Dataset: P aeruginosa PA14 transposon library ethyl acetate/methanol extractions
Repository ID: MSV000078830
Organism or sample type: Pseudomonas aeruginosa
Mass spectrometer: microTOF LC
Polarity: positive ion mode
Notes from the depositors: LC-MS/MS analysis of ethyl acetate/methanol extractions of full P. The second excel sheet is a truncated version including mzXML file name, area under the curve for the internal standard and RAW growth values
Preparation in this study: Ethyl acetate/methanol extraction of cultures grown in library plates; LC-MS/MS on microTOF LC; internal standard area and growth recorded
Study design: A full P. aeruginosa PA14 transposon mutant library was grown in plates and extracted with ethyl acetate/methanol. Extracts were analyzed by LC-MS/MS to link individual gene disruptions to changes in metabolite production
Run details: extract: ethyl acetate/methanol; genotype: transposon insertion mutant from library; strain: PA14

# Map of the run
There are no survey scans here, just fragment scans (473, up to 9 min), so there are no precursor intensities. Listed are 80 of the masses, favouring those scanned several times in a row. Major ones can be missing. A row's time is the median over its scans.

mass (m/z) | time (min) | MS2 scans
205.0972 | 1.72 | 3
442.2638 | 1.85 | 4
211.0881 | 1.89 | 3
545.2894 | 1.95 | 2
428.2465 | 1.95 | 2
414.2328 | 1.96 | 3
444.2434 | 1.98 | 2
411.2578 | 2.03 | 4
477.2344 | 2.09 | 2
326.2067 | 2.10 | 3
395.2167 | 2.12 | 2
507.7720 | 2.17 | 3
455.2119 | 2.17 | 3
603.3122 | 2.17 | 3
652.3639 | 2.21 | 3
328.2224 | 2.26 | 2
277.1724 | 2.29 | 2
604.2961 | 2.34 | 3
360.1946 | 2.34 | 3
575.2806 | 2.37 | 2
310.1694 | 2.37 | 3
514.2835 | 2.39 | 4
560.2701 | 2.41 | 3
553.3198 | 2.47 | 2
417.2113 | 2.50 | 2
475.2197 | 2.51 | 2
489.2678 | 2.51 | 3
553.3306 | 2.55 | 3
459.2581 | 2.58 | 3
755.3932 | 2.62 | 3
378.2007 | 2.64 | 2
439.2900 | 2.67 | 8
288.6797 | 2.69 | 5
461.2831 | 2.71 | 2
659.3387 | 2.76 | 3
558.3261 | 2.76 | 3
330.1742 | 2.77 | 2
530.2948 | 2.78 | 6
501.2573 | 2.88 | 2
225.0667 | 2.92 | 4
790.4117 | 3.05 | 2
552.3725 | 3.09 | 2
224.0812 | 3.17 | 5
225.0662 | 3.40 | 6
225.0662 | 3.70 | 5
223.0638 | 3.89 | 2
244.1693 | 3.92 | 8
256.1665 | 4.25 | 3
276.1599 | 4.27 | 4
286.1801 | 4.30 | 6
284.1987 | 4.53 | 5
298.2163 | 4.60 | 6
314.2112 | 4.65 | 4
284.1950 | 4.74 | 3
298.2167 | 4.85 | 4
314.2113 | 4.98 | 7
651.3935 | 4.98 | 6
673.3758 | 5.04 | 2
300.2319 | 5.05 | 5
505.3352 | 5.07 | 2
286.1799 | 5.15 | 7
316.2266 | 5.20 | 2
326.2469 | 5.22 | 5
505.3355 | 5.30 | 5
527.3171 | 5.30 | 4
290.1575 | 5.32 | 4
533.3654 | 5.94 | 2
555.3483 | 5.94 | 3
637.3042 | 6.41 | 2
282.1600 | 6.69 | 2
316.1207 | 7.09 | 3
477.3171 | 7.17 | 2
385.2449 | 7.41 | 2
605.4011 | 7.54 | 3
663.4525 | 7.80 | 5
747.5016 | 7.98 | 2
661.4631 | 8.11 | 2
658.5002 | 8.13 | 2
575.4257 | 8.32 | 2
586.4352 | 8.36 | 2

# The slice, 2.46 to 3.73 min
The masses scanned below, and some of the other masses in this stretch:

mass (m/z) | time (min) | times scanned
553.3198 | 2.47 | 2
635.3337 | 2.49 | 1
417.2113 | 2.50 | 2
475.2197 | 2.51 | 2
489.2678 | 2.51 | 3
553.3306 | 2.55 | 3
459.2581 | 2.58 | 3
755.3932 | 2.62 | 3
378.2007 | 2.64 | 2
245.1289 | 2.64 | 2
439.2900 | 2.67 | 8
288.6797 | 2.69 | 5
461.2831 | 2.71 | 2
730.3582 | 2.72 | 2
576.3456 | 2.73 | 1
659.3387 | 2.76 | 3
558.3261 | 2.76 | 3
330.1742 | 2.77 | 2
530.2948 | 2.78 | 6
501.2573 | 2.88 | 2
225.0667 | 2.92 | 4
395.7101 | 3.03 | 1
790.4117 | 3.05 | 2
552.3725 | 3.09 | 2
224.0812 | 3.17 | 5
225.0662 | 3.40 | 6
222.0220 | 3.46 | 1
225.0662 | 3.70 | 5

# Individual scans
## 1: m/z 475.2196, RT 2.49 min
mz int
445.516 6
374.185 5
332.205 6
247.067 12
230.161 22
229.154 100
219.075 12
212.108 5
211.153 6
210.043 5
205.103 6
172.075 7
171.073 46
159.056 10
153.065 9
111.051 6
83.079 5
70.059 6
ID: Ion C20H35N4O7S+, likely [M+H]+ of C20H34N4O7S; structure open. A better scan would help confirm this. Estimated probability 0.83.
Peaks:
  332.205 C16H30NO6+
  229.154 C11H21N2O3+
  210.043 C6H12NO5S+
  159.056 C9H7N2O+
  153.065 C7H9N2O2+

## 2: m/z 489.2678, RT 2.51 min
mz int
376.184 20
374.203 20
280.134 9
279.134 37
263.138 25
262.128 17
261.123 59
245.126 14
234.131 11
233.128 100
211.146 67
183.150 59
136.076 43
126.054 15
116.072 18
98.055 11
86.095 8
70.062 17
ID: [M+H]+ of C25H36N4O6; a weak lead is CC(C)CC(N)C(=O)N1CCCC1C(=O)NC(Cc1ccc(O)cc1)C(=O)N1CCCC1C(=O)O or something close to it. Estimated probability 0.52.
Ranked candidates for C25H36N4O6 [M+H]+:
  CC(C)CC(N)C(=O)N1CCCC1C(=O)NC(Cc1ccc(O)cc1)C(=O)N1CCCC1C(=O)O (0.34)
  CCC(C)C(N)C(=O)N1CCCC1C(=O)NC(Cc1ccc(O)cc1)C(=O)N1CCCC1C(=O)O (in silico) (0.06)
  something else (0.60)
Peaks:
  376.184 C19H26N3O5+
  374.203 C20H28N3O4+
  280.134 C18H18NO2+
  279.134 C14H19N2O4+
  261.123 C14H17N2O3+
  233.128 C13H17N2O2+
  183.150 C10H19N2O+
  136.076 C8H10NO+
  126.054 C6H8NO2+
  116.072 C5H10NO2+
  86.095 C5H12N+

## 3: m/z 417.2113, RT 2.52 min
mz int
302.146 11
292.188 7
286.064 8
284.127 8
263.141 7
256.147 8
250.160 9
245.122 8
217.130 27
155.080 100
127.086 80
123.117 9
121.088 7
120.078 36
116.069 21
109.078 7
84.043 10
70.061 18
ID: Best ion formula, uncertain: C21H29N4O5+. Estimated probability 0.54.
Ranked candidates for C21H28N4O5 [M+H]+:
  NC(Cc1ccccc1)C(=O)N1CCCC1C(=O)NCC(=O)N1CCCC1C(=O)O (0.10)
  NCC(=O)N1CCCC1C(=O)NC(Cc1ccccc1)C(=O)N1CCCC1C(=O)O (in silico) (0.05)
  CC=C(NC(=O)C(C)N)C(=O)NC(Cc1ccccc1)C(=O)N1CCCC1C(=O)O (in silico) (0.03)
  something else (0.82)
Peaks:
  256.147 C15H18N3O+
  250.160 C18H20N+
  245.122 C9H17N4O4+
  217.130 C8H17N4O3+
  155.080 C7H11N2O2+
  127.086 C6H11N2O+
  123.117 C9H15+
  84.043 C4H6NO+

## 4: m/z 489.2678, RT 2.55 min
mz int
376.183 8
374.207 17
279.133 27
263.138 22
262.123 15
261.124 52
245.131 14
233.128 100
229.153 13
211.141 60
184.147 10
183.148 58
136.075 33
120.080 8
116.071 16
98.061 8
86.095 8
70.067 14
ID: [M+H]+ of C25H36N4O6; a weak lead is CC(C)CC(N)C(=O)N1CCCC1C(=O)NC(Cc1ccc(O)cc1)C(=O)N1CCCC1C(=O)O or something close to it. Estimated probability 0.52. Class: Polypeptides.
Ranked candidates for C25H36N4O6 [M+H]+:
  CC(C)CC(N)C(=O)N1CCCC1C(=O)NC(Cc1ccc(O)cc1)C(=O)N1CCCC1C(=O)O (0.38)
  CCC(C)C(N)C(=O)N1CCCC1C(=O)NC(Cc1ccc(O)cc1)C(=O)N1CCCC1C(=O)O (in silico) (0.06)
  something else (0.56)
Peaks:
  376.183 C19H26N3O5+
  374.207 C20H28N3O4+
  263.138 C14H19N2O3+
  262.123 C18H16NO+
  261.124 C14H17N2O3+
  233.128 C13H17N2O2+
  229.153 C11H21N2O3+
  211.141 C6H19N4O4+
  183.148 C10H19N2O+
  136.075 C8H10NO+
  120.080 C8H10N+
  116.071 C5H10NO2+
  98.061 C5H8NO+
  86.095 C5H12N+
  70.067 C4H8N+

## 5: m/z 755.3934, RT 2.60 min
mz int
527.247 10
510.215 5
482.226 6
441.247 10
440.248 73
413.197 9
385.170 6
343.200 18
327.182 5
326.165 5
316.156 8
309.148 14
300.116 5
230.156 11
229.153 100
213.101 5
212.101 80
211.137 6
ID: Ion C33H55N8O12+, likely [M+H]+ of C33H54N8O12; structure open. Estimated probability 0.84.

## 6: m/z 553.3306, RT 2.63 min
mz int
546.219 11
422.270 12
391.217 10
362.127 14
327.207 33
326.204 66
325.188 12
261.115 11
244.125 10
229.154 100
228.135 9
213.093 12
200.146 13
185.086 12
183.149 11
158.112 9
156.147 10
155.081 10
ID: [M+H]+ of C26H44N6O7; a weak lead is CCC(C)C(NC(=O)C(N)CC(N)=O)C(=O)N1CCCC1C(=O)N1CCCC1C(=O)NC(CC(C)C)C(=O)O or something close to it. Estimated probability 0.52. Class: Polypeptides. A better scan would help confirm this.
Ranked candidates for C26H44N6O7 [M+H]+:
  CCC(C)C(NC(=O)C(N)CC(N)=O)C(=O)N1CCCC1C(=O)N1CCCC1C(=O)NC(CC(C)C)C(=O)O (0.28)
  CCC(C)C(NC(=O)C1CCCN1C(=O)C1CCCN1C(=O)C(NC(=O)C(N)CC(N)=O)C(C)CC)C(=O)O (in silico) (0.08)
  something else (0.64)
Peaks:
  391.217 C16H31N4O7+
  325.188 C15H25N4O4+
  244.125 C5H18N5O6+
  229.154 C11H21N2O3+
  228.135 C10H18N3O3+
  183.149 C10H19N2O+
  155.081 C7H11N2O2+

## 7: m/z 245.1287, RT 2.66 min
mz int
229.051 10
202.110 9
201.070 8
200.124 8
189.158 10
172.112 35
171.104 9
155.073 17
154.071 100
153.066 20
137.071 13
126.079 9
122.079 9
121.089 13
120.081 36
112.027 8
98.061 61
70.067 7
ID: Composition C14H17N2O2+; not identified further. Estimated probability 0.97. Class: Carboxylic acids and derivatives.
Peaks:
  172.112 C12H14N+
  153.066 C7H9N2O2+
  137.071 C7H9N2O+
  120.081 C8H10N+
  98.061 C5H8NO+
  70.067 C4H8N+

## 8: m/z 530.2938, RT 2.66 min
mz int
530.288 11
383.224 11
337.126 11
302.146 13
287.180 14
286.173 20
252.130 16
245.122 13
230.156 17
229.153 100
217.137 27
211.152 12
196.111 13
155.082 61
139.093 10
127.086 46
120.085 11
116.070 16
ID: Best ion formula, uncertain: C27H40N5O6+. A better scan would help confirm this. Estimated probability 0.67.
Ranked candidates for C27H39N5O6 [M+H]+:
  CCC(C)C(NC(=O)C1CCCN1C(=O)CNC(=O)C1CCCN1C(=O)C(N)Cc1ccccc1)C(=O)O (0.23)
  CC(C)CC(NC(=O)C1CCCN1C(=O)CNC(=O)C1CCCN1C(=O)C(N)Cc1ccccc1)C(=O)O (in silico) (0.05)
  something else (0.72)
Peaks:
  302.146 C11H20N5O5+
  287.180 C22H23+
  252.130 C7H18N5O5+
  245.122 C9H17N4O4+
  229.153 C11H21N2O3+
  196.111 C14H14N+
  155.082 C7H11N2O2+
  127.086 C6H11N2O+
  116.070 C5H10NO2+

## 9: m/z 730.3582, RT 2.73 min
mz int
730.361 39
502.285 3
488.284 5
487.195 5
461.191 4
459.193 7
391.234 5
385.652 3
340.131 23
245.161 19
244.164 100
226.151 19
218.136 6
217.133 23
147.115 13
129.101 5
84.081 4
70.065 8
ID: Ion C35H52N7O8S+, likely [M+H]+ of C35H51N7O8S; structure open. A better scan would help confirm this. Estimated probability 0.74.
Ranked candidates for C35H51N7O8S [M+H]+:
  CSCCC(NC(=O)C1CCC(=O)N1)C(=O)N1CCCC1C(=O)NC(Cc1ccccc1)C(=O)N1CCCC1C(=O)NC(CCCCN)C(=O)O (in silico) (0.16)
  something else (0.84)
Peaks:
  730.361 precursor
  245.161 C10H21N4O3+
  244.164 C11H22N3O3+
  226.151 C6H20N5O4+
  217.133 C13H17N2O+
  84.081 C5H10N+
  70.065 C4H8N+

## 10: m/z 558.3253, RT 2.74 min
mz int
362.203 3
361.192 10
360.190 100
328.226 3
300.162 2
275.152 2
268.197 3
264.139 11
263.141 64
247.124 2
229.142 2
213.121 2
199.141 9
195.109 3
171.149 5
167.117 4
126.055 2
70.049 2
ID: [M+H]+ of C29H43N5O6; probably CC(C)C(N)C(=O)NC(C(=O)N1CCCC1C(=O)N1CCCC1C(=O)NC(Cc1ccccc1)C(=O)O)C(C)C or a near isomer. Estimated probability 0.76. Class: Polypeptides.
Peaks:
  264.139 C18H18NO+
  171.149 C9H19N2O+
  167.117 C9H15N2O+

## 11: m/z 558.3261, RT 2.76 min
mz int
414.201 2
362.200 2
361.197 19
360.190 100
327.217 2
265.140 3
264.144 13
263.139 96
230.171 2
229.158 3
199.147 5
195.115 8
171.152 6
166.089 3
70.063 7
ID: [M+H]+ of C29H43N5O6; probably CC(C)C(N)C(=O)NC(C(=O)N1CCCC1C(=O)N1CCCC1C(=O)NC(Cc1ccccc1)C(=O)O)C(C)C or a near isomer. Estimated probability 0.77. Class: Polypeptides.
Peaks:
  263.139 C14H19N2O3+
  199.147 C15H19+

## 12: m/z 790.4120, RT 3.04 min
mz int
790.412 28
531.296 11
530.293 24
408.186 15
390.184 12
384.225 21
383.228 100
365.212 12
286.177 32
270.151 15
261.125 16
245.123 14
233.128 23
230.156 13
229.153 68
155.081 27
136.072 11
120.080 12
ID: [M+H]+ of C41H55N7O9; a weak lead is CCC(C)C(NC(=O)C1CCCN1C(=O)CNC(=O)C1CCCN1C(=O)C(Cc1ccccc1)NC(=O)C1CCCN1C(=O)C(N)Cc1ccc(O)cc1)C(=O)O or something close to it. Estimated probability 0.69.
Peaks:
  790.412 precursor
  233.128 C13H17N2O2+
  229.153 C11H21N2O3+
  155.081 C7H11N2O2+
  136.072 C3H10N3O3+
  120.080 C8H10N+

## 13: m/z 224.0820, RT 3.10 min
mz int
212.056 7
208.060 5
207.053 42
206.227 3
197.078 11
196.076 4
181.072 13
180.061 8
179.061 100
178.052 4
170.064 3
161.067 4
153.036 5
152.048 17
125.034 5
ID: [M+H]+ of C13H9N3O; best candidate, uncertain: phenazine-1-carboxamide, NC(=O)c1cccc2nc3ccccc3nc12. A better scan would help confirm this. Estimated probability 0.55.
Ranked candidates for C13H9N3O [M+H]+:
  phenazine-1-carboxamide, NC(=O)c1cccc2nc3ccccc3nc12 (0.55)
  something else (0.45)
Peaks:
  207.053 C13H7N2O+
  179.061 C12H7N2+
  152.048 C11H6N+

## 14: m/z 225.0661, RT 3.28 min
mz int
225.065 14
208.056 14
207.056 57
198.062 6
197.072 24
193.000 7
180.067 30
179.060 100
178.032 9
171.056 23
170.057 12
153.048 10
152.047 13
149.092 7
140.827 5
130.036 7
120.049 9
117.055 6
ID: [M+H]+ of C13H8N2O2, probably phenazine-1-carboxylic acid, O=C(O)c1cccc2nc3ccccc3nc12. A better scan would help confirm this. Estimated probability 0.79.
Ranked candidates for C13H8N2O2 [M+H]+:
  phenazine-1-carboxylic acid, O=C(O)c1cccc2nc3ccccc3nc12 (0.79)
  something else (0.21)
Peaks:
  225.065 precursor
  207.056 C13H7N2O+
  197.072 C12H9N2O+
  179.060 C12H7N2+
  171.056 C10H7N2O+

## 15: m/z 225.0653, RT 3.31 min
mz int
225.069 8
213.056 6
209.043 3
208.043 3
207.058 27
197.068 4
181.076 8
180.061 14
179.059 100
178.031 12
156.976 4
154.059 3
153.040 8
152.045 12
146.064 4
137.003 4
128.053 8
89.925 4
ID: [M+H]+ of C13H8N2O2, probably phenazine-1-carboxylic acid, O=C(O)c1cccc2nc3ccccc3nc12. A better scan would help confirm this. Estimated probability 0.80.
Ranked candidates for C13H8N2O2 [M+H]+:
  phenazine-1-carboxylic acid, O=C(O)c1cccc2nc3ccccc3nc12 (0.80)
  something else (0.20)
Peaks:
  181.076 C12H9N2+
  179.059 C12H7N2+

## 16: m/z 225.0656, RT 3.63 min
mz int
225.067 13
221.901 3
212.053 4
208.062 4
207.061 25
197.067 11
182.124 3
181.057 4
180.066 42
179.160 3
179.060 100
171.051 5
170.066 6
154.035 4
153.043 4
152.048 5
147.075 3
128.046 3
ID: [M+H]+ of C13H8N2O2, probably phenazine-1-carboxylic acid, O=C(O)c1cccc2nc3ccccc3nc12. Estimated probability 0.85. Class: Diazanaphthalenes. A better scan would help confirm this.
Ranked candidates for C13H8N2O2 [M+H]+:
  phenazine-1-carboxylic acid, O=C(O)c1cccc2nc3ccccc3nc12 (0.85)
  something else (0.15)
Peaks:
  225.067 precursor
  179.060 C12H7N2+
  152.048 C11H6N+

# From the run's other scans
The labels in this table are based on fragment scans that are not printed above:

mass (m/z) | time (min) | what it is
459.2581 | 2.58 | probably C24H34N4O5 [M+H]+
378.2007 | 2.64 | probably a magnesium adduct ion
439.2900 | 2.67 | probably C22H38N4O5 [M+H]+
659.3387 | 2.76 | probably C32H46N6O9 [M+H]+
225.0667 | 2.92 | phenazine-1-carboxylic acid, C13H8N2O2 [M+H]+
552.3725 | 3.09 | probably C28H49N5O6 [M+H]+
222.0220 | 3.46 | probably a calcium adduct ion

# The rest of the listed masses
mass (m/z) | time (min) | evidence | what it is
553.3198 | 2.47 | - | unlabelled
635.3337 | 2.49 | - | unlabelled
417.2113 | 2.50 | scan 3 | tentatively C21H29N4O5+
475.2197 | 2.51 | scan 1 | probably C20H34N4O7S [M+H]+
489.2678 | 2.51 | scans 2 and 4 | tentatively CC(C)CC(N)C(=O)N1CCCC1C(=O)NC(Cc1ccc(O)cc1)C(=O)N1CCCC1C(=O)O or an isomer, C25H36N4O6 [M+H]+
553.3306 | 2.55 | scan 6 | tentatively CCC(C)C(NC(=O)C(N)CC(N)=O)C(=O)N1CCCC1C(=O)N1CCCC1C(=O)NC(CC(C)C)C(=O)O or an isomer, C26H44N6O7 [M+H]+
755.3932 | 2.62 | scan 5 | probably C33H54N8O12 [M+H]+
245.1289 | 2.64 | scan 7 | C14H17N2O2+
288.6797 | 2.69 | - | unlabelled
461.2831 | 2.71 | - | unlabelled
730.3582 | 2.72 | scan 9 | probably C35H51N7O8S [M+H]+
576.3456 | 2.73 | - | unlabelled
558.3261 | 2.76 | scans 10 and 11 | likely CC(C)C(N)C(=O)NC(C(=O)N1CCCC1C(=O)N1CCCC1C(=O)NC(Cc1ccccc1)C(=O)O)C(C)C or an isomer, C29H43N5O6 [M+H]+
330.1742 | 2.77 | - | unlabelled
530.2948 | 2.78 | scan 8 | tentatively C27H40N5O6+
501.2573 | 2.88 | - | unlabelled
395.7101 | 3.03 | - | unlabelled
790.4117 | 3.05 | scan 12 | tentatively CCC(C)C(NC(=O)C1CCCN1C(=O)CNC(=O)C1CCCN1C(=O)C(Cc1ccccc1)NC(=O)C1CCCN1C(=O)C(N)Cc1ccc(O)cc1)C(=O)O or an isomer, C41H55N7O9 [M+H]+
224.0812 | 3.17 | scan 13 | tentatively phenazine-1-carboxamide, C13H9N3O [M+H]+
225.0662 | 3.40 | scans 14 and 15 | likely phenazine-1-carboxylic acid, C13H8N2O2 [M+H]+
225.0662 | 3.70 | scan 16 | likely phenazine-1-carboxylic acid, C13H8N2O2 [M+H]+